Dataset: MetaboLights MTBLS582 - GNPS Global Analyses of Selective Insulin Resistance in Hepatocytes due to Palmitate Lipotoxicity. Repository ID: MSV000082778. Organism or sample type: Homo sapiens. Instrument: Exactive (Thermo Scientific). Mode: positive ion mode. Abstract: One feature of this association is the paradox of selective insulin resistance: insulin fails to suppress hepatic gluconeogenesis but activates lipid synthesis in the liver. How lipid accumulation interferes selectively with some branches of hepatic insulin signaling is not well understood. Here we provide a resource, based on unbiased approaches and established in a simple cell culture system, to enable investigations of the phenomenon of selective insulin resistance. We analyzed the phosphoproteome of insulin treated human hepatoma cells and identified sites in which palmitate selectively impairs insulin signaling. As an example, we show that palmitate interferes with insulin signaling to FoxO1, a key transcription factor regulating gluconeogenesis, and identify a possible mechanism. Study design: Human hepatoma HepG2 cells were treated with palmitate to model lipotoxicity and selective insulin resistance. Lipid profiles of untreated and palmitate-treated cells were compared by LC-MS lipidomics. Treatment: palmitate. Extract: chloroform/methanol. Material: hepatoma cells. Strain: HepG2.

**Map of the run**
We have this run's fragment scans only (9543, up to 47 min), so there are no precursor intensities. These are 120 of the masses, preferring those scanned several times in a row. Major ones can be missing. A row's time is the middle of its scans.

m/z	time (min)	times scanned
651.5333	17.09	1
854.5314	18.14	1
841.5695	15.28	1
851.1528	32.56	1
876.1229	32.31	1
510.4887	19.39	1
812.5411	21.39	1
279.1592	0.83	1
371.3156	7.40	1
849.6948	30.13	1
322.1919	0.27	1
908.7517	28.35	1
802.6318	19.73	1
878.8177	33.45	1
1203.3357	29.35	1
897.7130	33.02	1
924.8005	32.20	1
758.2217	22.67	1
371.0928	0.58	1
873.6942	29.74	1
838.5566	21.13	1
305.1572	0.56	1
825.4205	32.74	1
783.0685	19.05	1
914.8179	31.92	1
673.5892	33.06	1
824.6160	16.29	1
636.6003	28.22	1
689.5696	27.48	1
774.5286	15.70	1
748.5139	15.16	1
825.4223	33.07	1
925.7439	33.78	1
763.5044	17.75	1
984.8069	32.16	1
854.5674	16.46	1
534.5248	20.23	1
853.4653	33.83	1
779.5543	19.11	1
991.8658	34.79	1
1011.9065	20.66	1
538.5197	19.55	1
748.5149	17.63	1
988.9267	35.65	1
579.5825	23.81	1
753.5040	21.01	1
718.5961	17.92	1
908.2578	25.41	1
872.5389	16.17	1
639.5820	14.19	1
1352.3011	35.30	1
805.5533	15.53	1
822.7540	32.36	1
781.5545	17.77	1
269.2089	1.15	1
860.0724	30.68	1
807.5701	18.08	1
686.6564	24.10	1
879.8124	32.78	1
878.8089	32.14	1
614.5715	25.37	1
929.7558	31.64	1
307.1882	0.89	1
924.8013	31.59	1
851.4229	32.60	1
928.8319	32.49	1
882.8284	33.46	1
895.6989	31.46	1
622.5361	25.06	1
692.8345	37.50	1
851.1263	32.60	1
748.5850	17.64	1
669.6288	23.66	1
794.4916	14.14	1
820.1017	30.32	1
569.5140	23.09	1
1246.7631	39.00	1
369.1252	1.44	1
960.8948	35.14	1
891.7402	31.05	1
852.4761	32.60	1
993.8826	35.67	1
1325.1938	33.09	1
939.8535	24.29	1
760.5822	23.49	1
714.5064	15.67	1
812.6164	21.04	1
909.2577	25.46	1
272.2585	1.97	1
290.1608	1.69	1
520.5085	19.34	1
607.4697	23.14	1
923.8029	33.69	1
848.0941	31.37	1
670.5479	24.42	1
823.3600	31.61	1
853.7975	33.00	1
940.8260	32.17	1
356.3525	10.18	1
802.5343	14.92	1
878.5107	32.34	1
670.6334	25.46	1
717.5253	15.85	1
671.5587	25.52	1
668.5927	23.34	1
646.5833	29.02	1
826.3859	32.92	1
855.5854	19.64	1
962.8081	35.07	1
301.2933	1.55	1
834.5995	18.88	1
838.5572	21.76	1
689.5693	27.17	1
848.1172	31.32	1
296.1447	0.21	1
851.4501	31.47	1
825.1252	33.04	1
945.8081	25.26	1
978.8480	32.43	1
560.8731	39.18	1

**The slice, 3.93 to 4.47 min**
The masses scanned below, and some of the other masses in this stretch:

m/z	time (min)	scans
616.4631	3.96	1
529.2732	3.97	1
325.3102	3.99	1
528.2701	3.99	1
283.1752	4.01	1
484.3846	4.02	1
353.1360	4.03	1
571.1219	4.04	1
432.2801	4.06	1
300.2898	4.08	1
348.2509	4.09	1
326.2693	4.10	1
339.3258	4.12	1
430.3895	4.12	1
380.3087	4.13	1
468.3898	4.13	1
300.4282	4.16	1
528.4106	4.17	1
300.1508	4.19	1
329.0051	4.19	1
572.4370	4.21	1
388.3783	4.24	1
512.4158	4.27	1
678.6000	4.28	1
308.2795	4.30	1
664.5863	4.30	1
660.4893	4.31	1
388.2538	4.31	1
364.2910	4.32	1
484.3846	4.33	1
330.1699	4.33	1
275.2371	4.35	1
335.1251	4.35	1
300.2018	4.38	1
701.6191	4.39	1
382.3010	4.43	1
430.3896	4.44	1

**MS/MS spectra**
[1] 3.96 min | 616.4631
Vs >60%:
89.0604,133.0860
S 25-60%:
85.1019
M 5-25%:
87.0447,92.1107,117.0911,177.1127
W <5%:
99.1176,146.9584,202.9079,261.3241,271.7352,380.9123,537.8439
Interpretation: Tentatively CCCCCCCCCCOCCOCCOCCOCCOCCOCCOCCOCCOCCOCCO or a related isomer (C30H62O11, [M+NH4]+). Class: Organooxygen compounds.
Chance of each structure for C30H62O11 [M+NH4]+: CCCCCCCCCCOCCOCCOCCOCCOCCOCCOCCOCCOCCOCCO 0.36 | other 0.64
Assigned peaks: 85.1019 = C6H13+ | 87.0447 = C4H7O2+ | 89.0604 = C4H9O2+ | 99.1176 = C7H15+ | 117.0911 = C6H13O2+ | 133.0860 = C6H13O3+ | 177.1127 = C8H17O4+

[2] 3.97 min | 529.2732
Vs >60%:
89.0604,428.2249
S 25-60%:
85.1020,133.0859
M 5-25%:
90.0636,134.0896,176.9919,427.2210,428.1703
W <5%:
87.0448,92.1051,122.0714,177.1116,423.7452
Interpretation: Small ions: 89.0604 C4H9O2+, 85.1020 C6H13+. Possible markers: 89.0604 (polyethylene glycol unit). No confident formula. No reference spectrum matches.

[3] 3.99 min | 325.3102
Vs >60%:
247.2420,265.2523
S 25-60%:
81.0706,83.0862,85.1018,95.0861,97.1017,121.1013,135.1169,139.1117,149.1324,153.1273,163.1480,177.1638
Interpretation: The ion is C21H41O2+.
Assigned peaks: 81.0706 = C6H9+ | 83.0862 = C6H11+ | 85.1018 = C6H13+ | 95.0861 = C7H11+ | 97.1017 = C7H13+ | 121.1013 = C9H13+ | 135.1169 = C10H15+ | 139.1117 = C9H15O+ | 149.1324 = C11H17+ | 153.1273 = C10H17O+ | 163.1480 = C12H19+ | 177.1638 = C13H21+

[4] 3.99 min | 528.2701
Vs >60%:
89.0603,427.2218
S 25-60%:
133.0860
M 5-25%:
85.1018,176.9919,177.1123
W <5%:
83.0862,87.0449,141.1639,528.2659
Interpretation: Small ions: 89.0603 C4H9O2+, 85.1018 C6H13+. Possible markers: 89.0603 (polyethylene glycol unit). No confident formula. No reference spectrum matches.

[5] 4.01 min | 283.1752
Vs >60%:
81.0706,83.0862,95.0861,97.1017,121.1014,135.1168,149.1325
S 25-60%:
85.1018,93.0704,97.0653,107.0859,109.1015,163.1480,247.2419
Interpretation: Tentative composition C12H27O7+. Possibly formed in the source.
Assigned peaks: 81.0706 = C6H9+ | 83.0862 = C6H11+ | 85.1018 = C6H13+ | 93.0704 = C7H9+ | 95.0861 = C7H11+ | 97.0653 = C6H9O+ | 97.1017 = C7H13+ | 107.0859 = C8H11+ | 109.1015 = C8H13+ | 121.1014 = C9H13+ | 135.1168 = C10H15+ | 149.1325 = C11H17+

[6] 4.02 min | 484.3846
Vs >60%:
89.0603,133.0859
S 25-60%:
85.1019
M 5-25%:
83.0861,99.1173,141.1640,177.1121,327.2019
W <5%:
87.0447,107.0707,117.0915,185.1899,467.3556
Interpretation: Tentatively CCCCCCCCCCOCCOCCOCCOCCOCCOCCOCCO or a related isomer (C24H50O8, [M+NH4]+). Class: Organooxygen compounds.
Assigned peaks: 83.0861 = C6H11+ | 85.1019 = C6H13+ | 87.0447 = C4H7O2+ | 89.0603 = C4H9O2+ | 99.1173 = C7H15+ | 117.0915 = C6H13O2+ | 133.0859 = C6H13O3+ | 141.1640 = C10H21+ | 177.1121 = C8H17O4+ | 327.2019 = C14H31O8+

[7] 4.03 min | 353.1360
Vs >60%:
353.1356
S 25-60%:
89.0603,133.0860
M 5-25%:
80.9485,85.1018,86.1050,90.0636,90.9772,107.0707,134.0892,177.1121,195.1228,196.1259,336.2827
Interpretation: Small ions: 107.0707 C4H11O3+, 89.0603 C4H9O2+, 85.1018 C6H13+. Possible markers: 89.0603 (polyethylene glycol unit). No confident formula. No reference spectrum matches.

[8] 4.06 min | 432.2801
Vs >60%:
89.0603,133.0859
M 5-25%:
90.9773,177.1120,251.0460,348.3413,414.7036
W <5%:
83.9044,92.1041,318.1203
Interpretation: Likely Nonaethylene glycol, OCCOCCOCCOCCOCCOCCOCCOCCOCCO (C18H38O10, [M+NH4]+). Class: Organooxygen compounds. A better scan would help confirm this.
Chance of each structure for C18H38O10 [M+NH4]+: Nonaethylene glycol, OCCOCCOCCOCCOCCOCCOCCOCCOCCO 0.77 | other 0.23
Assigned peaks: 89.0603 = C4H9O2+ (*CCOCCO) | 133.0859 = C6H13O3+ (*CCOCCOCCO) | 177.1120 = C8H17O4+ (*CCOCCOCCOCCO)

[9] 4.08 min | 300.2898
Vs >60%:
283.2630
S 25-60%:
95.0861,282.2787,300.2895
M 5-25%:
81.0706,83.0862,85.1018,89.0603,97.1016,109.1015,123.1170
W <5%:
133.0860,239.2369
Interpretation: The ion is C18H38NO2+.

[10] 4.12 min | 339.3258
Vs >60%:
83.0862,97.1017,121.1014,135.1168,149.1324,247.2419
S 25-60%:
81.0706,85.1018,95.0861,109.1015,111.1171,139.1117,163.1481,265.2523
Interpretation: The ion is C22H43O2+. Class: Fatty Acyls.
Assigned peaks: 81.0706 = C6H9+ | 83.0862 = C6H11+ | 85.1018 = C6H13+ | 95.0861 = C7H11+ | 97.1017 = C7H13+ | 109.1015 = C8H13+ | 111.1171 = C8H15+ | 121.1014 = C9H13+ | 135.1168 = C10H15+ | 139.1117 = C9H15O+ | 149.1324 = C11H17+ | 163.1481 = C12H19+

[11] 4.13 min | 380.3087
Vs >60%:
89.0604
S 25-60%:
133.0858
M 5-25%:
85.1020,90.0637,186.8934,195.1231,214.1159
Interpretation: Tentative composition C20H43O6+. What was isolated is the M+1 isotope of that ion.

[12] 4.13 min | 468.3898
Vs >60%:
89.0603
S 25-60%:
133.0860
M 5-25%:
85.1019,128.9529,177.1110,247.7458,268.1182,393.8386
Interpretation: Ion C24H54NO7+, likely [M+NH4]+ of C24H50O7; structure open. Class: Organooxygen compounds.
Chance of each structure for C24H50O7 [M+NH4]+: Hexaethylene glycol monododecyl ether, CCCCCCCCCCCCOCCOCCOCCOCCOCCOCCO 0.15 | CCCCCCCCCCC(C)OCCOCCOCCOCCOCCOCCO (in silico) 0.05 | CCCCCCCC(CCCC)OCCOCCOCCOCCOCCOCCO 0.04 | other 0.76
Assigned peaks: 85.1019 = C6H13+

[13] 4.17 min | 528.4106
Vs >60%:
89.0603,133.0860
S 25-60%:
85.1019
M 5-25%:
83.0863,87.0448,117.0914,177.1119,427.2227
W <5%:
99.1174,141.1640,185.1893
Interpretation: Tentatively CCCCCCCCCCOCCOCCOCCOCCOCCOCCOCCOCCO or a related isomer (C26H54O9, [M+NH4]+). Class: Organooxygen compounds.
Chance of each structure for C26H54O9 [M+NH4]+: CCCCCCCCCCOCCOCCOCCOCCOCCOCCOCCOCCO 0.47 | CC(C)CCCCCCCOCCOCCOCCOCCOCCOCCOCCOCCO 0.08 | CCCCCC(CCC)COCCOCCOCCOCCOCCOCCOCCOCCO 0.04 | other 0.41
Assigned peaks: 83.0863 = C6H11+ | 85.1019 = C6H13+ | 87.0448 = C4H7O2+ | 89.0603 = C4H9O2+ | 117.0914 = C6H13O2+ | 133.0860 = C6H13O3+ | 177.1119 = C8H17O4+

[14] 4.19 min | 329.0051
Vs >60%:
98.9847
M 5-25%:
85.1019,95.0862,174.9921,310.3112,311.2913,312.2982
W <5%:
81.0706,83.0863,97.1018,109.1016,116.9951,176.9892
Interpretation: Tentative composition C9H19Cl3O4P+. What was isolated is the M+2 isotope of that ion.

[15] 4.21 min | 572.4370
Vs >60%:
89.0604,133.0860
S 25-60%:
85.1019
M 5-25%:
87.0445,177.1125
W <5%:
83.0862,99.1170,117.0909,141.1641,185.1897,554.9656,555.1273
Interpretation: Tentatively CCCCCCCCCCOCCOCCOCCOCCOCCOCCOCCOCCOCCO or a related isomer (C28H58O10, [M+NH4]+).
Chance of each structure for C28H58O10 [M+NH4]+: CCCCCCCCCCOCCOCCOCCOCCOCCOCCOCCOCCOCCO 0.32 | CC(C)CCCCCCCOCCOCCOCCOCCOCCOCCOCCOCCOCCO 0.04 | other 0.64
Assigned peaks: 85.1019 = C6H13+ | 87.0445 = C4H7O2+ | 89.0604 = C4H9O2+ | 133.0860 = C6H13O3+ | 177.1125 = C8H17O4+

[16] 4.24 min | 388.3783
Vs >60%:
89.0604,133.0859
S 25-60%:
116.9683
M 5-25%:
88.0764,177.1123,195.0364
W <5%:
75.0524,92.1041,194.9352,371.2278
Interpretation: Small ions: 89.0604 C4H9O2+, 88.0764 C4H10NO+. Possible markers: 89.0604 (polyethylene glycol unit). No confident formula. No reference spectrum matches.

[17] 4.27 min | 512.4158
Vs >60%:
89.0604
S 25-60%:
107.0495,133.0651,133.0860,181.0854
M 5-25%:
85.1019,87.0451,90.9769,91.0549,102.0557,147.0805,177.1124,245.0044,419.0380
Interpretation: Tentative composition C26H58NO8+. This spectrum alone may not be enough to confirm it.
Chance of each structure for C26H54O8 [M+NH4]+: Dodecylheptaglycol, CCCCCCCCCCCCOCCOCCOCCOCCOCCOCCOCCO 0.45 | other 0.55
Assigned peaks: 85.1019 = C6H13+ | 87.0451 = C4H7O2+ | 89.0604 = C4H9O2+ | 91.0549 = C7H7+ | 107.0495 = C7H7O+ | 133.0651 = C9H9O+ | 133.0860 = C6H13O3+ | 147.0805 = C10H11O+ | 177.1124 = C8H17O4+

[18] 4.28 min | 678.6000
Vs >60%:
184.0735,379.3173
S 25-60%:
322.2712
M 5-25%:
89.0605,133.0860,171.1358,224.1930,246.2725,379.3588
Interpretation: Small ions: 133.0860 C6H13O3+, 89.0605 C4H9O2+. No confident formula. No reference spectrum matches.

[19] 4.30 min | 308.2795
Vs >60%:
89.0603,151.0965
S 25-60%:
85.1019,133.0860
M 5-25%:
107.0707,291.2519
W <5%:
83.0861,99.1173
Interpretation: Tentatively 2-[2-(2-decoxyethoxy)ethoxy]ethanol, CCCCCCCCCCOCCOCCOCCO or a related isomer (C16H34O4, [M+NH4]+).
Chance of each structure for C16H34O4 [M+NH4]+: 2-[2-(2-decoxyethoxy)ethoxy]ethanol, CCCCCCCCCCOCCOCCOCCO 0.44 | 2-[2-[2-(8-methylnonoxy)ethoxy]ethoxy]ethanol, CC(C)CCCCCCCOCCOCCOCCO 0.11 | other 0.45
Assigned peaks: 85.1019 = C6H13+ | 107.0707 = C4H11O3+ | 151.0965 = C6H15O4+

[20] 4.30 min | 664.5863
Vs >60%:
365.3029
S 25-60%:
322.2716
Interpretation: Tentative composition C41H78NO5+.

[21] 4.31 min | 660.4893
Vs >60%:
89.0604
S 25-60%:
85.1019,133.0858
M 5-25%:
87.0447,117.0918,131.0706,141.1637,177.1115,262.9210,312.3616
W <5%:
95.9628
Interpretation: Tentatively CCCCCCCCCCOCCOCCOCCOCCOCCOCCOCCOCCOCCOCCOCCO or a related isomer (C32H66O12, [M+NH4]+). Class: Organooxygen compounds.
Chance of each structure for C32H66O12 [M+NH4]+: CCCCCCCCCCOCCOCCOCCOCCOCCOCCOCCOCCOCCOCCOCCO 0.35 | other 0.65
Assigned peaks: 85.1019 = C6H13+ | 87.0447 = C4H7O2+ | 89.0604 = C4H9O2+ | 117.0918 = C6H13O2+ | 131.0706 = C6H11O3+ | 133.0858 = C6H13O3+ | 141.1637 = C10H21+

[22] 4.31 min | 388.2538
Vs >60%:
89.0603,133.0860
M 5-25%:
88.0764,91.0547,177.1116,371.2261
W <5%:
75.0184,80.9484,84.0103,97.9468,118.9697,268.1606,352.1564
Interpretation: Likely Octaethylene glycol, OCCOCCOCCOCCOCCOCCOCCOCCO (C16H34O9, [M+NH4]+). Class: Organooxygen compounds.
Chance of each structure for C16H34O9 [M+NH4]+: Octaethylene glycol, OCCOCCOCCOCCOCCOCCOCCOCCO 0.89 | other 0.11
Assigned peaks: 89.0603 = C4H9O2+ (*CCOCCO) | 91.0547 = C7H7+ | 133.0860 = C6H13O3+ (*CCOCCOCCO)

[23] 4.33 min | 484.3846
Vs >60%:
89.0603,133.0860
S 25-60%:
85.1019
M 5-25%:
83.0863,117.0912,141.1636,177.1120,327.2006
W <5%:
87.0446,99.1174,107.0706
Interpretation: Tentatively CCCCCCCCCCOCCOCCOCCOCCOCCOCCOCCO or a related isomer (C24H50O8, [M+NH4]+). Class: Organooxygen compounds.
Assigned peaks: 83.0863 = C6H11+ | 85.1019 = C6H13+ | 87.0446 = C4H7O2+ | 89.0603 = C4H9O2+ | 99.1174 = C7H15+ | 117.0912 = C6H13O2+ | 133.0860 = C6H13O3+ | 141.1636 = C10H21+ | 177.1120 = C8H17O4+

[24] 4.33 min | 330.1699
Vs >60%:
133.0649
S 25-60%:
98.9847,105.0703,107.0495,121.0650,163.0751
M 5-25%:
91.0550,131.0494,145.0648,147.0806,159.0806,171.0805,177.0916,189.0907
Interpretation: Tentatively c1cc(OCC2CO2)ccc1Cc1ccc(OCC2CO2)cc1 or a related isomer (C19H20O4, [M+NH4]+).
Chance of each structure for C19H20O4 [M+NH4]+: c1cc(OCC2CO2)ccc1Cc1ccc(OCC2CO2)cc1 0.15 | c1ccc(OCC2CO2)c(Cc2ccccc2OCC2CO2)c1 0.12 | c1ccc(OCC2CO2)c(Cc2ccc(OCC3CO3)cc2)c1 0.07 | other 0.66
Assigned peaks: 91.0550 = C7H7+ | 105.0703 = C8H9+ | 107.0495 = C7H7O+ | 121.0650 = C8H9O+ | 131.0494 = C9H7O+ | 133.0649 = C9H9O+ | 145.0648 = C10H9O+ | 147.0806 = C10H11O+ | 159.0806 = C11H11O+ | 163.0751 = C10H11O2+ | 171.0805 = C12H11O+ | 177.0916 = C11H13O2+

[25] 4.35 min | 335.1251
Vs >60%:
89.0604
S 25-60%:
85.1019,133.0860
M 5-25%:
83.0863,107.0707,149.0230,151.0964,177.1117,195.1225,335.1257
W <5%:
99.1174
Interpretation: Tentatively c1cc(OCC2CO2)ccc1Cc1ccc(OCC2CO2)cc1 or a related isomer (C19H20O4, [M+Na]+). Class: Benzene and substituted derivatives. Another ion of the same compound would help confirm this.
Assigned peaks: 83.0863 = C6H11+ | 85.1019 = C6H13+ | 107.0707 = C4H11O3+ | 149.0230 = C8H5O3+ | 335.1257 = precursor

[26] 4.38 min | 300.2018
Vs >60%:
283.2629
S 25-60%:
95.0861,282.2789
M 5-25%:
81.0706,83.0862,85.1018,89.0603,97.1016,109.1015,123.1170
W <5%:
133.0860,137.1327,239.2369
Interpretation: Tentative composition C12H30NO7+. Another ion of the same compound would help confirm this. Much of the strong signal is not assigned to this ion.

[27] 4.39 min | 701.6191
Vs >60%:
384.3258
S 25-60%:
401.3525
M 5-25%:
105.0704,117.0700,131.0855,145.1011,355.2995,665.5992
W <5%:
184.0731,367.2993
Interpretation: Tentative composition C44H81N2O4+. Class: Fatty Acyls.
Chance of each structure for C44H80N2O4 [M+H]+: CCCCCCC(O)CCCCCCCCCCC(=O)NCc1cccc(CNC(=O)CCCCCCCCCCC(O)CCCCCC)c1 0.33 | other 0.67
Assigned peaks: 105.0704 = C8H9+ | 117.0700 = C9H9+ | 131.0855 = C10H11+ | 145.1011 = C11H13+ | 665.5992 = C44H77N2O2+

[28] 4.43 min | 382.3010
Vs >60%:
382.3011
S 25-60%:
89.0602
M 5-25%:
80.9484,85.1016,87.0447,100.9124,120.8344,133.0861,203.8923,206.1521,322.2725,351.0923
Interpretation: Small ions: 133.0861 C6H13O3+, 89.0602 C4H9O2+, 87.0447 C4H7O2+, 85.1016 C6H13+. Possible markers: 133.0861 (polyethylene glycol unit), 89.0602 (polyethylene glycol unit). No confident formula. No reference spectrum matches.

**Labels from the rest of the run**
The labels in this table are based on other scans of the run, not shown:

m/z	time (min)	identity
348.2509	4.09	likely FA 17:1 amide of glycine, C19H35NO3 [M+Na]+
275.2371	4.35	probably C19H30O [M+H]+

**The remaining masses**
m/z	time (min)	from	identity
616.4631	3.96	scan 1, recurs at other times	tentatively CCCCCCCCCCOCCOCCOCCOCCOCCOCCOCCOCCOCCOCCO or an isomer, C30H62O11 [M+NH4]+, usually a lab contaminant (perhaps background, or a peak's tail)
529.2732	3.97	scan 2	unlabelled
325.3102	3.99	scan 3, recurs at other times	C21H41O2+ (perhaps background, or a peak's tail)
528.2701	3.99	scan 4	unlabelled
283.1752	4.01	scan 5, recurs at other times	tentatively C12H27O7+ (perhaps background, or a peak's tail)
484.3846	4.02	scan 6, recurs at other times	tentatively CCCCCCCCCCOCCOCCOCCOCCOCCOCCOCCO or an isomer, C24H50O8 [M+NH4]+, usually a lab contaminant (perhaps background, or a peak's tail)
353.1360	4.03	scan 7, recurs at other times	unlabelled (perhaps background, or a peak's tail)
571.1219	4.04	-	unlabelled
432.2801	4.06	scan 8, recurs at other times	likely Nonaethylene glycol, C18H38O10 [M+NH4]+, usually a lab contaminant (perhaps background, or a peak's tail)
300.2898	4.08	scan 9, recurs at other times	probably C18H38NO2+ (perhaps background, or a peak's tail)
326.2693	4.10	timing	probably [M+H]+ of the molecule that gives 348.2509 (likely FA 17:1 amide of glycine)
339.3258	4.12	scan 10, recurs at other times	C22H43O2+ (perhaps background, or a peak's tail)
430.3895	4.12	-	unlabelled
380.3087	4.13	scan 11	perhaps an isotope peak of C20H43O6+
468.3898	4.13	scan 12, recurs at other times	probably C24H50O7 [M+NH4]+ (perhaps background, or a peak's tail)
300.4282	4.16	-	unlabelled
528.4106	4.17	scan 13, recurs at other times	tentatively CCCCCCCCCCOCCOCCOCCOCCOCCOCCOCCOCCO or an isomer, C26H54O9 [M+NH4]+, usually a lab contaminant (perhaps background, or a peak's tail)
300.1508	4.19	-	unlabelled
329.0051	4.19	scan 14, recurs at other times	perhaps an isotope peak of C9H19Cl3O4P+ (perhaps background, or a peak's tail)
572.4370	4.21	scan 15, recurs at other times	tentatively CCCCCCCCCCOCCOCCOCCOCCOCCOCCOCCOCCOCCO or an isomer, C28H58O10 [M+NH4]+, usually a lab contaminant (perhaps background, or a peak's tail)
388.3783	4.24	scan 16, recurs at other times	unlabelled (perhaps background, or a peak's tail)
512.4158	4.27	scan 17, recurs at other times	tentatively C26H58NO8+ (perhaps background, or a peak's tail)
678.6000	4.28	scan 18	unlabelled
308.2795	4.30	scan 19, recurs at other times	tentatively 2-[2-(2-decoxyethoxy)ethoxy]ethanol or an isomer, C16H34O4 [M+NH4]+, usually a lab contaminant (perhaps background, or a peak's tail)
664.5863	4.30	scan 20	tentatively C41H78NO5+
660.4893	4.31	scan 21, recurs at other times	tentatively CCCCCCCCCCOCCOCCOCCOCCOCCOCCOCCOCCOCCOCCOCCO or an isomer, C32H66O12 [M+NH4]+, usually a lab contaminant (perhaps background, or a peak's tail)
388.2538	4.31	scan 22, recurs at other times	likely Octaethylene glycol, C16H34O9 [M+NH4]+, usually a lab contaminant (perhaps background, or a peak's tail)
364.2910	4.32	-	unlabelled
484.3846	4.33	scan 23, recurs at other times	tentatively CCCCCCCCCCOCCOCCOCCOCCOCCOCCOCCO or an isomer, C24H50O8 [M+NH4]+, usually a lab contaminant (perhaps background, or a peak's tail)
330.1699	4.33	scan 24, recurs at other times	tentatively c1cc(OCC2CO2)ccc1Cc1ccc(OCC2CO2)cc1 or an isomer, C19H20O4 [M+NH4]+, usually a lab contaminant (perhaps background, or a peak's tail)
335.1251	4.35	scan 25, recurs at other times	tentatively c1cc(OCC2CO2)ccc1Cc1ccc(OCC2CO2)cc1 or an isomer, C19H20O4 [M+Na]+, usually a lab contaminant (perhaps background, or a peak's tail)
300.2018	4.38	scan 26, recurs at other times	tentatively C12H30NO7+ (the spectrum may be mixed) (perhaps background, or a peak's tail)
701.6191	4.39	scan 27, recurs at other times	tentatively C44H81N2O4+ (perhaps background, or a peak's tail)
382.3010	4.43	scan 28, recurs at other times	unlabelled (perhaps background, or a peak's tail)
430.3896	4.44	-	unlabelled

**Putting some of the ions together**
- At 4.09 min, 2 masses probably come from one molecule, likely FA 17:1 amide of glycine (C19H35NO3): 348.2509 [M+Na]+ and 326.2693 [M+H]+.